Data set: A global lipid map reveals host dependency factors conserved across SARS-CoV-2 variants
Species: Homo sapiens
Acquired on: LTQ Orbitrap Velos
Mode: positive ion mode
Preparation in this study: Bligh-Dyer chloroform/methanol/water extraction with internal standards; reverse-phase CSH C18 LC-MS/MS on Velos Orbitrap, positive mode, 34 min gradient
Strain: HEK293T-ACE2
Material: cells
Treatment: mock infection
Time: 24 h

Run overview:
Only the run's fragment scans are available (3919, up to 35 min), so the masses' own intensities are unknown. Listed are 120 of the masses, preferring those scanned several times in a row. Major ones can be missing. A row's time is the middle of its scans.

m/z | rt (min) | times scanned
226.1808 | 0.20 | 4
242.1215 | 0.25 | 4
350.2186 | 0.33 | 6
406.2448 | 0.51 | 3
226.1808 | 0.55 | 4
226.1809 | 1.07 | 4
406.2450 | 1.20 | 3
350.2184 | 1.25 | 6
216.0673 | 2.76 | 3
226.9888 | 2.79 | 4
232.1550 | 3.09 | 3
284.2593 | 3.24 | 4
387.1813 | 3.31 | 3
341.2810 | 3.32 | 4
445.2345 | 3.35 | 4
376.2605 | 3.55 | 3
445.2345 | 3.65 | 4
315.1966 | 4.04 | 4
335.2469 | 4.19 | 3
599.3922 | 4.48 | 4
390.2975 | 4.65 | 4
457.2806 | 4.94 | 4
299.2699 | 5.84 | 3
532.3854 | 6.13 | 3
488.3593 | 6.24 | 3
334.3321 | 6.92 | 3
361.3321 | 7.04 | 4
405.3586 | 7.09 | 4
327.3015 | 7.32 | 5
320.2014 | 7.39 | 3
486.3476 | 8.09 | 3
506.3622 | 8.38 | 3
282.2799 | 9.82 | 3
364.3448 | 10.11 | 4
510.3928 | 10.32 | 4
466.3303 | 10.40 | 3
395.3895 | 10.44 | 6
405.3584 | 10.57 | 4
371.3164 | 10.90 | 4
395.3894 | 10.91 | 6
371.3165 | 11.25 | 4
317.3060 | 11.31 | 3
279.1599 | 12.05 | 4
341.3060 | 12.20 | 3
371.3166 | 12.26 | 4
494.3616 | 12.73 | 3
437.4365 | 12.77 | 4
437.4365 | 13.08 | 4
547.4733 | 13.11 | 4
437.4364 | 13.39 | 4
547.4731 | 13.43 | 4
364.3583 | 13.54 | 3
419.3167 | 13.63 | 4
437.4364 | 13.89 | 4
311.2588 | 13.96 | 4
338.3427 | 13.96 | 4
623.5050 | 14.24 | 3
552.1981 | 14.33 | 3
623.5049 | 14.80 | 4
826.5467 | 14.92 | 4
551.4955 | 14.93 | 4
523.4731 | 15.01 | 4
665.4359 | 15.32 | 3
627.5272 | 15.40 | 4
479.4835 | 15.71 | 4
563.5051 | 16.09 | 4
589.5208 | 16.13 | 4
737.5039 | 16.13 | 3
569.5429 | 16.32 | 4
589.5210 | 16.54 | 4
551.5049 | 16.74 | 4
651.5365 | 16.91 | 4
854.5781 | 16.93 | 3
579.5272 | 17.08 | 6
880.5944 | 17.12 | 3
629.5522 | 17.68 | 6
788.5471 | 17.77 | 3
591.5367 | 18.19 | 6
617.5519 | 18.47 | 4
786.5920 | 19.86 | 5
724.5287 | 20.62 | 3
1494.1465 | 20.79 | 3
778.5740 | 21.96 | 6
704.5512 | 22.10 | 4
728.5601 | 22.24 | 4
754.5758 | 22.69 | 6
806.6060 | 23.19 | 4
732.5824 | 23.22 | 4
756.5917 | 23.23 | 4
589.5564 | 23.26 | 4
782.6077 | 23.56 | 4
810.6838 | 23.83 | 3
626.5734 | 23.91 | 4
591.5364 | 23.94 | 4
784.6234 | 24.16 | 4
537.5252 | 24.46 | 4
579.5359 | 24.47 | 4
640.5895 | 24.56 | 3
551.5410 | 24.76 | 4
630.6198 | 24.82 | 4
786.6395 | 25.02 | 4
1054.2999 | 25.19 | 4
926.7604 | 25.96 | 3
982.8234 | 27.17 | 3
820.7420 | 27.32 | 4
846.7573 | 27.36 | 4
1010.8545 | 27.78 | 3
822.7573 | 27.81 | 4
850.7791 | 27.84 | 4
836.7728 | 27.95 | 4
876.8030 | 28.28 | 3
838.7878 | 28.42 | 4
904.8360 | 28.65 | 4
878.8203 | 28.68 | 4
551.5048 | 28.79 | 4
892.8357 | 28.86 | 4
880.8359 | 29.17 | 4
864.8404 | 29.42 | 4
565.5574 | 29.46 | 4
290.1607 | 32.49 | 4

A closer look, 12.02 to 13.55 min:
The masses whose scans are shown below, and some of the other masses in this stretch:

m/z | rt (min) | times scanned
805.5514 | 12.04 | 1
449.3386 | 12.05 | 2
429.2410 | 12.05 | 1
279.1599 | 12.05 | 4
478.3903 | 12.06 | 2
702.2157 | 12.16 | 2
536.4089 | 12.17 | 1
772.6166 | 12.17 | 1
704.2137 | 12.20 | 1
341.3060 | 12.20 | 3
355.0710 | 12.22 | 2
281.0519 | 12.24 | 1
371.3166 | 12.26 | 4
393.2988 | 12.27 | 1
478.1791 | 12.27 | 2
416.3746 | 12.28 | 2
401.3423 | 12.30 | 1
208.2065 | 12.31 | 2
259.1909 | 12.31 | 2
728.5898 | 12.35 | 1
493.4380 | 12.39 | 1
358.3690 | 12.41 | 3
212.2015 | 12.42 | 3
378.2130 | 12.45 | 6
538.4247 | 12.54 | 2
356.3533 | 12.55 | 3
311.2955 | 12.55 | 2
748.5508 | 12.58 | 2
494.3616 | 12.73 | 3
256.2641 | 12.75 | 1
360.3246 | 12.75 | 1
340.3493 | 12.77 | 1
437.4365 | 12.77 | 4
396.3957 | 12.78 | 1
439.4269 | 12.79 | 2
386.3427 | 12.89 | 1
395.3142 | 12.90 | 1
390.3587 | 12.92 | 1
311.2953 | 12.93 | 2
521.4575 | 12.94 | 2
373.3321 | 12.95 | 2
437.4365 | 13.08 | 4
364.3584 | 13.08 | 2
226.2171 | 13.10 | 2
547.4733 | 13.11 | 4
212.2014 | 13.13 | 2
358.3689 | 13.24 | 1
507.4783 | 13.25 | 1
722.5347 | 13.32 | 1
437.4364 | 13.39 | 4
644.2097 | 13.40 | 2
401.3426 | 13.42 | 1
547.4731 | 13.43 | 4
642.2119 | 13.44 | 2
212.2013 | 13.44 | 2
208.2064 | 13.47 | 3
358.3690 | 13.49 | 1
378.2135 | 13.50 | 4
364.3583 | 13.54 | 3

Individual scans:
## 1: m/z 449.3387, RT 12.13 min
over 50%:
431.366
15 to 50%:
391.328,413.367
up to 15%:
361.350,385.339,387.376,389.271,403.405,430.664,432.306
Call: Best ion formula, uncertain: C26H45N2O4+. A better scan would help confirm this. Much of the strong signal is not assigned to this ion.

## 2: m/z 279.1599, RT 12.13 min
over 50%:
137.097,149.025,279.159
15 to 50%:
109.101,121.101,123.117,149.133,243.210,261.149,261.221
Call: C16H23O4+; most likely C16H22O4 as [M+H]+. No structure assigned.
Peak formulas, by exact mass: 279.159 C16H23O4+ (precursor); 261.149 C16H21O3+; 149.133 C11H17+; 149.025 C8H5O3+; 137.097 C9H13O+; 123.117 C9H15+; 121.101 C9H13+; 109.101 C8H13+

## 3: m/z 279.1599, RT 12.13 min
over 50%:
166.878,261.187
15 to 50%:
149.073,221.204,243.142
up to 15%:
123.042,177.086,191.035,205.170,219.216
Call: Composition C16H23O4+; not identified further. A better scan would help confirm this. Much of the strong signal is not assigned to this ion.

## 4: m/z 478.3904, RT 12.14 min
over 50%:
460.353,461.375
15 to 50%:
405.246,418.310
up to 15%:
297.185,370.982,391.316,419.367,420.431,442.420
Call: Best ion formula, uncertain: C29H52NO4+.

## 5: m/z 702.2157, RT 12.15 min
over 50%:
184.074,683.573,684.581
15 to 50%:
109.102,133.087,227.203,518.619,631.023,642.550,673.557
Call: Low-mass fragments fit 133.087 C6H13O3+, 109.102 C8H13+. Often a marker: 133.087 (polyethylene glycol unit); isomers are possible. No formula scored well. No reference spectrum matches.

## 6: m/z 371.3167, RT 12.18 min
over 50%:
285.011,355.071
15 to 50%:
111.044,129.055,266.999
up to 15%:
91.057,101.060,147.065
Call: Best ion formula, uncertain: C22H43O4+. A better scan would help confirm this. Much of the strong signal is not assigned to this ion.

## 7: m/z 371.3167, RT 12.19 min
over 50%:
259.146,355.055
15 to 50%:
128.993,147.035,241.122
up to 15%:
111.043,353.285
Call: Composition C22H43O4+; not identified further. A better scan would help confirm this. Much of the strong signal is not assigned to this ion.

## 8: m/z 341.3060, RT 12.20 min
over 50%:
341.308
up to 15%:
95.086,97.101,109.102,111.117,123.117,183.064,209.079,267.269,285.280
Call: Tentatively the lipid MG 18:0 (C21H42O4, [M+H-H2O]+).
Peak formulas, by exact mass: 341.308 C21H41O3+ (precursor); 285.280 C18H37O2+; 267.269 C18H35O+; 123.117 C9H15+; 111.117 C8H15+; 109.102 C8H13+; 97.101 C7H13+; 95.086 C7H11+

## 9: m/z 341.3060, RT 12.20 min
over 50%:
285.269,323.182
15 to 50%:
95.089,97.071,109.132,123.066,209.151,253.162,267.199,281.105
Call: Composition C21H41O3+; not identified further. A better scan would help confirm this. Much of the strong signal is not assigned to this ion.

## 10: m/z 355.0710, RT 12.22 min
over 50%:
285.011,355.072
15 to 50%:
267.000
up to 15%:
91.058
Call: Reads as siloxane background ion.

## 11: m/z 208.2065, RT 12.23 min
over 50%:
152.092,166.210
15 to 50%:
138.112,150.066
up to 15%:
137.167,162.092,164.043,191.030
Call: Best ion formula, uncertain: C14H26N+. Much of the strong signal is not assigned to this ion.

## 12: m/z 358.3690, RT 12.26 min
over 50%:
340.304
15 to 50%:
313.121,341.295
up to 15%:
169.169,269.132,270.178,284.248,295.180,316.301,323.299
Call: Best ion formula, uncertain: C22H48NO2+.

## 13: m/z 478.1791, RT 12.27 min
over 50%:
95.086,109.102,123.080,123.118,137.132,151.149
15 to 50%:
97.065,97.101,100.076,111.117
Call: Low-mass fragments fit 151.149 C11H19+, 137.132 C10H17+, 123.118 C9H15+, 111.117 C8H15+, 109.102 C8H13+, 97.101 C7H13+, 95.086 C7H11+. Ranked ion formulas (unconfirmed): C16H32NO15+, score 0.16. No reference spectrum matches.

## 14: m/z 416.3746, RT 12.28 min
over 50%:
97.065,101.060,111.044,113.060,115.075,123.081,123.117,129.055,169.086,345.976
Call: Best ion formula, uncertain: C24H50NO4+. A better scan would help confirm this.
Peak formulas, by exact mass: 169.086 C9H13O3+; 129.055 C6H9O3+; 123.117 C9H15+; 123.081 C8H11O+; 115.075 C6H11O2+; 113.060 C6H9O2+; 111.044 C6H7O2+; 101.060 C5H9O2+; 97.065 C6H9O+

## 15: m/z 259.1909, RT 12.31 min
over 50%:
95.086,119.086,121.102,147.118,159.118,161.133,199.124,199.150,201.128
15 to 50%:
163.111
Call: Best ion formula, uncertain: C14H27O4+. A better scan would help confirm this.

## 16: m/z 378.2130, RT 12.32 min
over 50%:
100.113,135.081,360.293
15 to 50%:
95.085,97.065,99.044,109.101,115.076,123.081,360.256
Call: Low-mass fragments fit 109.101 C8H13+, 100.113 C6H14N+, 95.085 C7H11+. No formula scored well. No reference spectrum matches.

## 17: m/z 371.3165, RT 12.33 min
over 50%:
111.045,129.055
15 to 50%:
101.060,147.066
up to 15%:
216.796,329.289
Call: [M+H]+ of C22H42O4, probably Di(2-ethylhexyl) adipate, CCCCC(CC)COC(=O)CCCCC(=O)OCC(CC)CCCC. Class: Fatty Acyls.
Peak formulas, by exact mass: 147.066 C6H11O4+; 129.055 C6H9O3+; 111.045 C6H7O2+; 101.060 C5H9O2+
Candidates for C22H42O4 [M+H]+, with the chance of each: Di(2-ethylhexyl) adipate, CCCCC(CC)COC(=O)CCCCC(=O)OCC(CC)CCCC: 0.75; Dioctyl adipate, CCCCCCCCOC(=O)CCCCC(=O)OCCCCCCCC: 0.07; none of these: 0.18

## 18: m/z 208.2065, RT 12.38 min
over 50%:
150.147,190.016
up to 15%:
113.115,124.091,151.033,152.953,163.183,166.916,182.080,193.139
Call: Best ion formula, uncertain: C14H26N+. Much of the strong signal is not assigned to this ion.

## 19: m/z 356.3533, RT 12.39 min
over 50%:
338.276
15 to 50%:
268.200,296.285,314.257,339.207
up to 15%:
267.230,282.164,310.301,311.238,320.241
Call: Best ion formula, uncertain: C22H46NO2+. Much of the strong signal is not assigned to this ion.

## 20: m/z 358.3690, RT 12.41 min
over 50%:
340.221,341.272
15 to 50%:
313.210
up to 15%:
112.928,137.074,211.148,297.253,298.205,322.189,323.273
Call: Best ion formula, uncertain: C22H48NO2+.

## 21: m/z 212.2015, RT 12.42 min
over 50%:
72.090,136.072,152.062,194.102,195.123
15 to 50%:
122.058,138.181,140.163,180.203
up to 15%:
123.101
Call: Best ion formula, uncertain: C13H26NO+. Much of the strong signal is not assigned to this ion.

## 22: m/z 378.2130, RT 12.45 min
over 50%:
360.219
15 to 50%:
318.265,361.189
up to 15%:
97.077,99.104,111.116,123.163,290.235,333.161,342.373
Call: Low-mass fragments fit 97.077 C5H9N2+. No formula scored well. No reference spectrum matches.

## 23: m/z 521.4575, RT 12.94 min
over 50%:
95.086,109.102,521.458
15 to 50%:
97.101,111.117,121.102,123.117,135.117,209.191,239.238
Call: Composition C33H61O4+; not identified further. Class: Glycerolipids.
Peak formulas, by exact mass: 521.458 C33H61O4+ (precursor); 239.238 C16H31O+; 209.191 C14H25O+; 135.117 C10H15+; 123.117 C9H15+; 121.102 C9H13+; 111.117 C8H15+; 109.102 C8H13+; 97.101 C7H13+; 95.086 C7H11+

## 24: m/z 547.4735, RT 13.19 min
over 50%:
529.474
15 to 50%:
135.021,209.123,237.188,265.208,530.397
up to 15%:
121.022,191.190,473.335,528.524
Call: Composition C35H63O4+; not identified further. A better scan would help confirm this. Much of the strong signal is not assigned to this ion.

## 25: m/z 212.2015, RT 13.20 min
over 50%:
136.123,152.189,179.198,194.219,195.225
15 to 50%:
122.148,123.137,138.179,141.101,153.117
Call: Best ion formula, uncertain: C13H26NO+. Much of the strong signal is not assigned to this ion.

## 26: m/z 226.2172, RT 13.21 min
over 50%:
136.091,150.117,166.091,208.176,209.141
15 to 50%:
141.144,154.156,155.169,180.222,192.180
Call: Best ion formula, uncertain: C14H28NO+. Another ion of the same compound would help confirm this. Much of the strong signal is not assigned to this ion.

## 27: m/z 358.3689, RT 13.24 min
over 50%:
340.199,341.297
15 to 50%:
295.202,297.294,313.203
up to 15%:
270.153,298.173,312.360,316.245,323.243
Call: Best ion formula, uncertain: C22H48NO2+. Much of the strong signal is not assigned to this ion.

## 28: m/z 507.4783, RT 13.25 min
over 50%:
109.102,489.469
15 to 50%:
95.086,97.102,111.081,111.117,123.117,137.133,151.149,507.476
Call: Composition C33H63O3+; not identified further.
Peak formulas, by exact mass: 507.476 C33H63O3+ (precursor); 489.469 C33H61O2+; 151.149 C11H19+; 137.133 C10H17+; 123.117 C9H15+; 111.117 C8H15+; 111.081 C7H11O+; 109.102 C8H13+; 97.102 C7H13+; 95.086 C7H11+

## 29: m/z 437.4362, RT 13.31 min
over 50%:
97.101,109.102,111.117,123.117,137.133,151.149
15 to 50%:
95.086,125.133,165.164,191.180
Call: C29H57O2+; most likely C29H56O2 as [M+H]+. No structure assigned.
Peak formulas, by exact mass: 191.180 C14H23+; 165.164 C12H21+; 151.149 C11H19+; 137.133 C10H17+; 125.133 C9H17+; 123.117 C9H15+; 111.117 C8H15+; 109.102 C8H13+; 97.101 C7H13+; 95.086 C7H11+

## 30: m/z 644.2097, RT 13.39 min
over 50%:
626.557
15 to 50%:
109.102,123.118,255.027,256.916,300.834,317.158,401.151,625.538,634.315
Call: Low-mass fragments fit 123.118 C9H15+, 109.102 C8H13+. No formula scored well. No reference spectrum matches.

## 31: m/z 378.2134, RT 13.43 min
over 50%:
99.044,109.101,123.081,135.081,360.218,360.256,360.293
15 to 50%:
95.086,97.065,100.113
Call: Best ion formula, uncertain: C17H32NO8+. The call may need more than this one scan.
Peak formulas, by exact mass: 135.081 C9H11O+; 123.081 C8H11O+; 109.101 C8H13+; 99.044 C5H7O2+; 97.065 C6H9O+; 95.086 C7H11+

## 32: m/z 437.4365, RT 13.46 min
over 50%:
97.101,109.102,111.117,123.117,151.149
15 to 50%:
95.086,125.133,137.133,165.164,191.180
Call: C29H57O2+; most likely C29H56O2 as [M+H]+. No structure assigned.
Peak formulas, by exact mass: 191.180 C14H23+; 165.164 C12H21+; 151.149 C11H19+; 137.133 C10H17+; 125.133 C9H17+; 123.117 C9H15+; 111.117 C8H15+; 109.102 C8H13+; 97.101 C7H13+; 95.086 C7H11+

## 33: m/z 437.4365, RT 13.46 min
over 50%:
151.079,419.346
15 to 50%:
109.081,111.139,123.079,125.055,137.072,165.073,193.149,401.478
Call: Composition C29H57O2+; not identified further. A better scan would help confirm this. Much of the strong signal is not assigned to this ion.

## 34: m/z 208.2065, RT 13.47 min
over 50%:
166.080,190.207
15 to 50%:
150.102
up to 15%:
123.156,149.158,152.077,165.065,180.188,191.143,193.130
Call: Best ion formula, uncertain: C14H26N+. Much of the strong signal is not assigned to this ion.

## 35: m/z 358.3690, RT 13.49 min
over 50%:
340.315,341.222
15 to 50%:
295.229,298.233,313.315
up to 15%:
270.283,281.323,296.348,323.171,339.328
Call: Best ion formula, uncertain: C22H48NO2+. Much of the strong signal is not assigned to this ion.

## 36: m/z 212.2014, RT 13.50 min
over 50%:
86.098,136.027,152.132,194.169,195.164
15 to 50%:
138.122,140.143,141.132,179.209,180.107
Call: Best ion formula, uncertain: C13H26NO+. Much of the strong signal is not assigned to this ion.

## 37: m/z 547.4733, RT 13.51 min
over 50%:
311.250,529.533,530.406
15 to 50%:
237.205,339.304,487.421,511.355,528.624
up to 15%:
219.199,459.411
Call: Composition C35H63O4+; not identified further. A better scan would help confirm this. Much of the strong signal is not assigned to this ion.

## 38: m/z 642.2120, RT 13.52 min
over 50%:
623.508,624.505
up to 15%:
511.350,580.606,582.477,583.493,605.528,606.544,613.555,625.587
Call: Reads as siloxane background ion. A better scan would help confirm this.

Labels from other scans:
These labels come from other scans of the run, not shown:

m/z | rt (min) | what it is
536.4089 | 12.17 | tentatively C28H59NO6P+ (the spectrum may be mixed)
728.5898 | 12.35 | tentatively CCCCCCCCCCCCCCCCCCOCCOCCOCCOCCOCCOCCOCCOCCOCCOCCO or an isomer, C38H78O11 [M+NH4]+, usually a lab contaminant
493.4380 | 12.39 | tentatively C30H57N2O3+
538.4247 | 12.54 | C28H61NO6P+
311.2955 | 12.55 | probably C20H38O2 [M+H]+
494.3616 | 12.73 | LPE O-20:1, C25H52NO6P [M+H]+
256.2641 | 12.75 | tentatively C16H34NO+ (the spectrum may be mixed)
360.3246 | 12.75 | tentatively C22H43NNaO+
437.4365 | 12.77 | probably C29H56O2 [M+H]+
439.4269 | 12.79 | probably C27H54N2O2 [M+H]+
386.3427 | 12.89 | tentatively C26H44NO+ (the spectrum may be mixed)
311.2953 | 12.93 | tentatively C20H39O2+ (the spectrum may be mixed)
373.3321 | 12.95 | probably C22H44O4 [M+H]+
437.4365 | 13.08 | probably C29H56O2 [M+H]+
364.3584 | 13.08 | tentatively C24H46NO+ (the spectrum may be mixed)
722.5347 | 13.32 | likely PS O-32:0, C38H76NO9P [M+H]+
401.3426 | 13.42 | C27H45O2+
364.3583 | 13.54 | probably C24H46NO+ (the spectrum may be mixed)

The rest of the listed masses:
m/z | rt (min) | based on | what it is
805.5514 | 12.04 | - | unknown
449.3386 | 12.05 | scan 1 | tentatively C26H45N2O4+ (the spectrum may be mixed)
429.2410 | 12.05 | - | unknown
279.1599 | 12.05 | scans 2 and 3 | probably C16H22O4 [M+H]+
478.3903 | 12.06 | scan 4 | tentatively C29H52NO4+
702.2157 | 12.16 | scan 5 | unknown
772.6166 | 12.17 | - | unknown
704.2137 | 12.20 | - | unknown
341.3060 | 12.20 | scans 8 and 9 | tentatively MG 18:0, C21H42O4 [M+H-H2O]+
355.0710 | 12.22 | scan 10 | probably a siloxane background ion
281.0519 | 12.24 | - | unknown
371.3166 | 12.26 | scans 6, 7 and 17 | likely Di(2-ethylhexyl) adipate, C22H42O4 [M+H]+, usually a lab contaminant
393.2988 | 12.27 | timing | probably [M+Na]+ of the molecule that gives 371.3166 (likely Di(2-ethylhexyl) adipate), usually a lab contaminant
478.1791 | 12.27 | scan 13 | unknown
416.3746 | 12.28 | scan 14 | tentatively C24H50NO4+
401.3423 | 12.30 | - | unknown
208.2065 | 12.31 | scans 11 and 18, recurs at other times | tentatively C14H26N+ (the spectrum may be mixed) (perhaps background, or a peak's tail)
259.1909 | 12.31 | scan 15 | tentatively C14H27O4+
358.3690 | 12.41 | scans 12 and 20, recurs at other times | tentatively C22H48NO2+ (perhaps background, or a peak's tail)
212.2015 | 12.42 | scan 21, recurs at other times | tentatively C13H26NO+ (the spectrum may be mixed) (perhaps background, or a peak's tail)
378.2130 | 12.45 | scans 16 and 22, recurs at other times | unknown (perhaps background, or a peak's tail)
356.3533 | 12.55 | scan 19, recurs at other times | tentatively C22H46NO2+ (the spectrum may be mixed) (perhaps background, or a peak's tail)
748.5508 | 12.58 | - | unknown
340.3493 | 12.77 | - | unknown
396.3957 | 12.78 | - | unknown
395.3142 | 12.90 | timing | probably [M+Na]+ of the molecule that gives 373.3321 (C22H44O4)
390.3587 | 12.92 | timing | probably [M+NH4]+ of the molecule that gives 373.3321 (C22H44O4)
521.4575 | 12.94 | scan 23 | C33H61O4+
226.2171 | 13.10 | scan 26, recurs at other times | tentatively C14H28NO+ (the spectrum may be mixed) (perhaps background, or a peak's tail)
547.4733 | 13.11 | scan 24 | probably C35H63O4+ (the spectrum may be mixed)
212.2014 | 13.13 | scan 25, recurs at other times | tentatively C13H26NO+ (the spectrum may be mixed) (perhaps background, or a peak's tail)
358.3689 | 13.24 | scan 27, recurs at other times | tentatively C22H48NO2+ (the spectrum may be mixed) (perhaps background, or a peak's tail)
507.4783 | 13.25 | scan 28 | C33H63O3+
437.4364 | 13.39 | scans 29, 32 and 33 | probably C29H56O2 [M+H]+
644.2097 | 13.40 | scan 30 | unknown
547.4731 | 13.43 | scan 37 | probably C35H63O4+ (the spectrum may be mixed)
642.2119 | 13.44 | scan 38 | probably a siloxane background ion
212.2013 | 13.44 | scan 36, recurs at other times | tentatively C13H26NO+ (the spectrum may be mixed) (perhaps background, or a peak's tail)
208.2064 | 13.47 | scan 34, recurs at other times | tentatively C14H26N+ (the spectrum may be mixed) (perhaps background, or a peak's tail)
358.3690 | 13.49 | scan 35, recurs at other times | tentatively C22H48NO2+ (the spectrum may be mixed) (perhaps background, or a peak's tail)
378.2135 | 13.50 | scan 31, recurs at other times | tentatively C17H32NO8+ (perhaps background, or a peak's tail)

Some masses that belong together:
- At 12.26 min, 2 masses probably come from one molecule, likely Di(2-ethylhexyl) adipate (C22H42O4), usually a lab contaminant: 371.3166 [M+H]+ and 393.2988 [M+Na]+.
- At 12.95 min, 3 masses probably come from one molecule, C22H44O4: 373.3321 [M+H]+, 395.3142 [M+Na]+ and 390.3587 [M+NH4]+.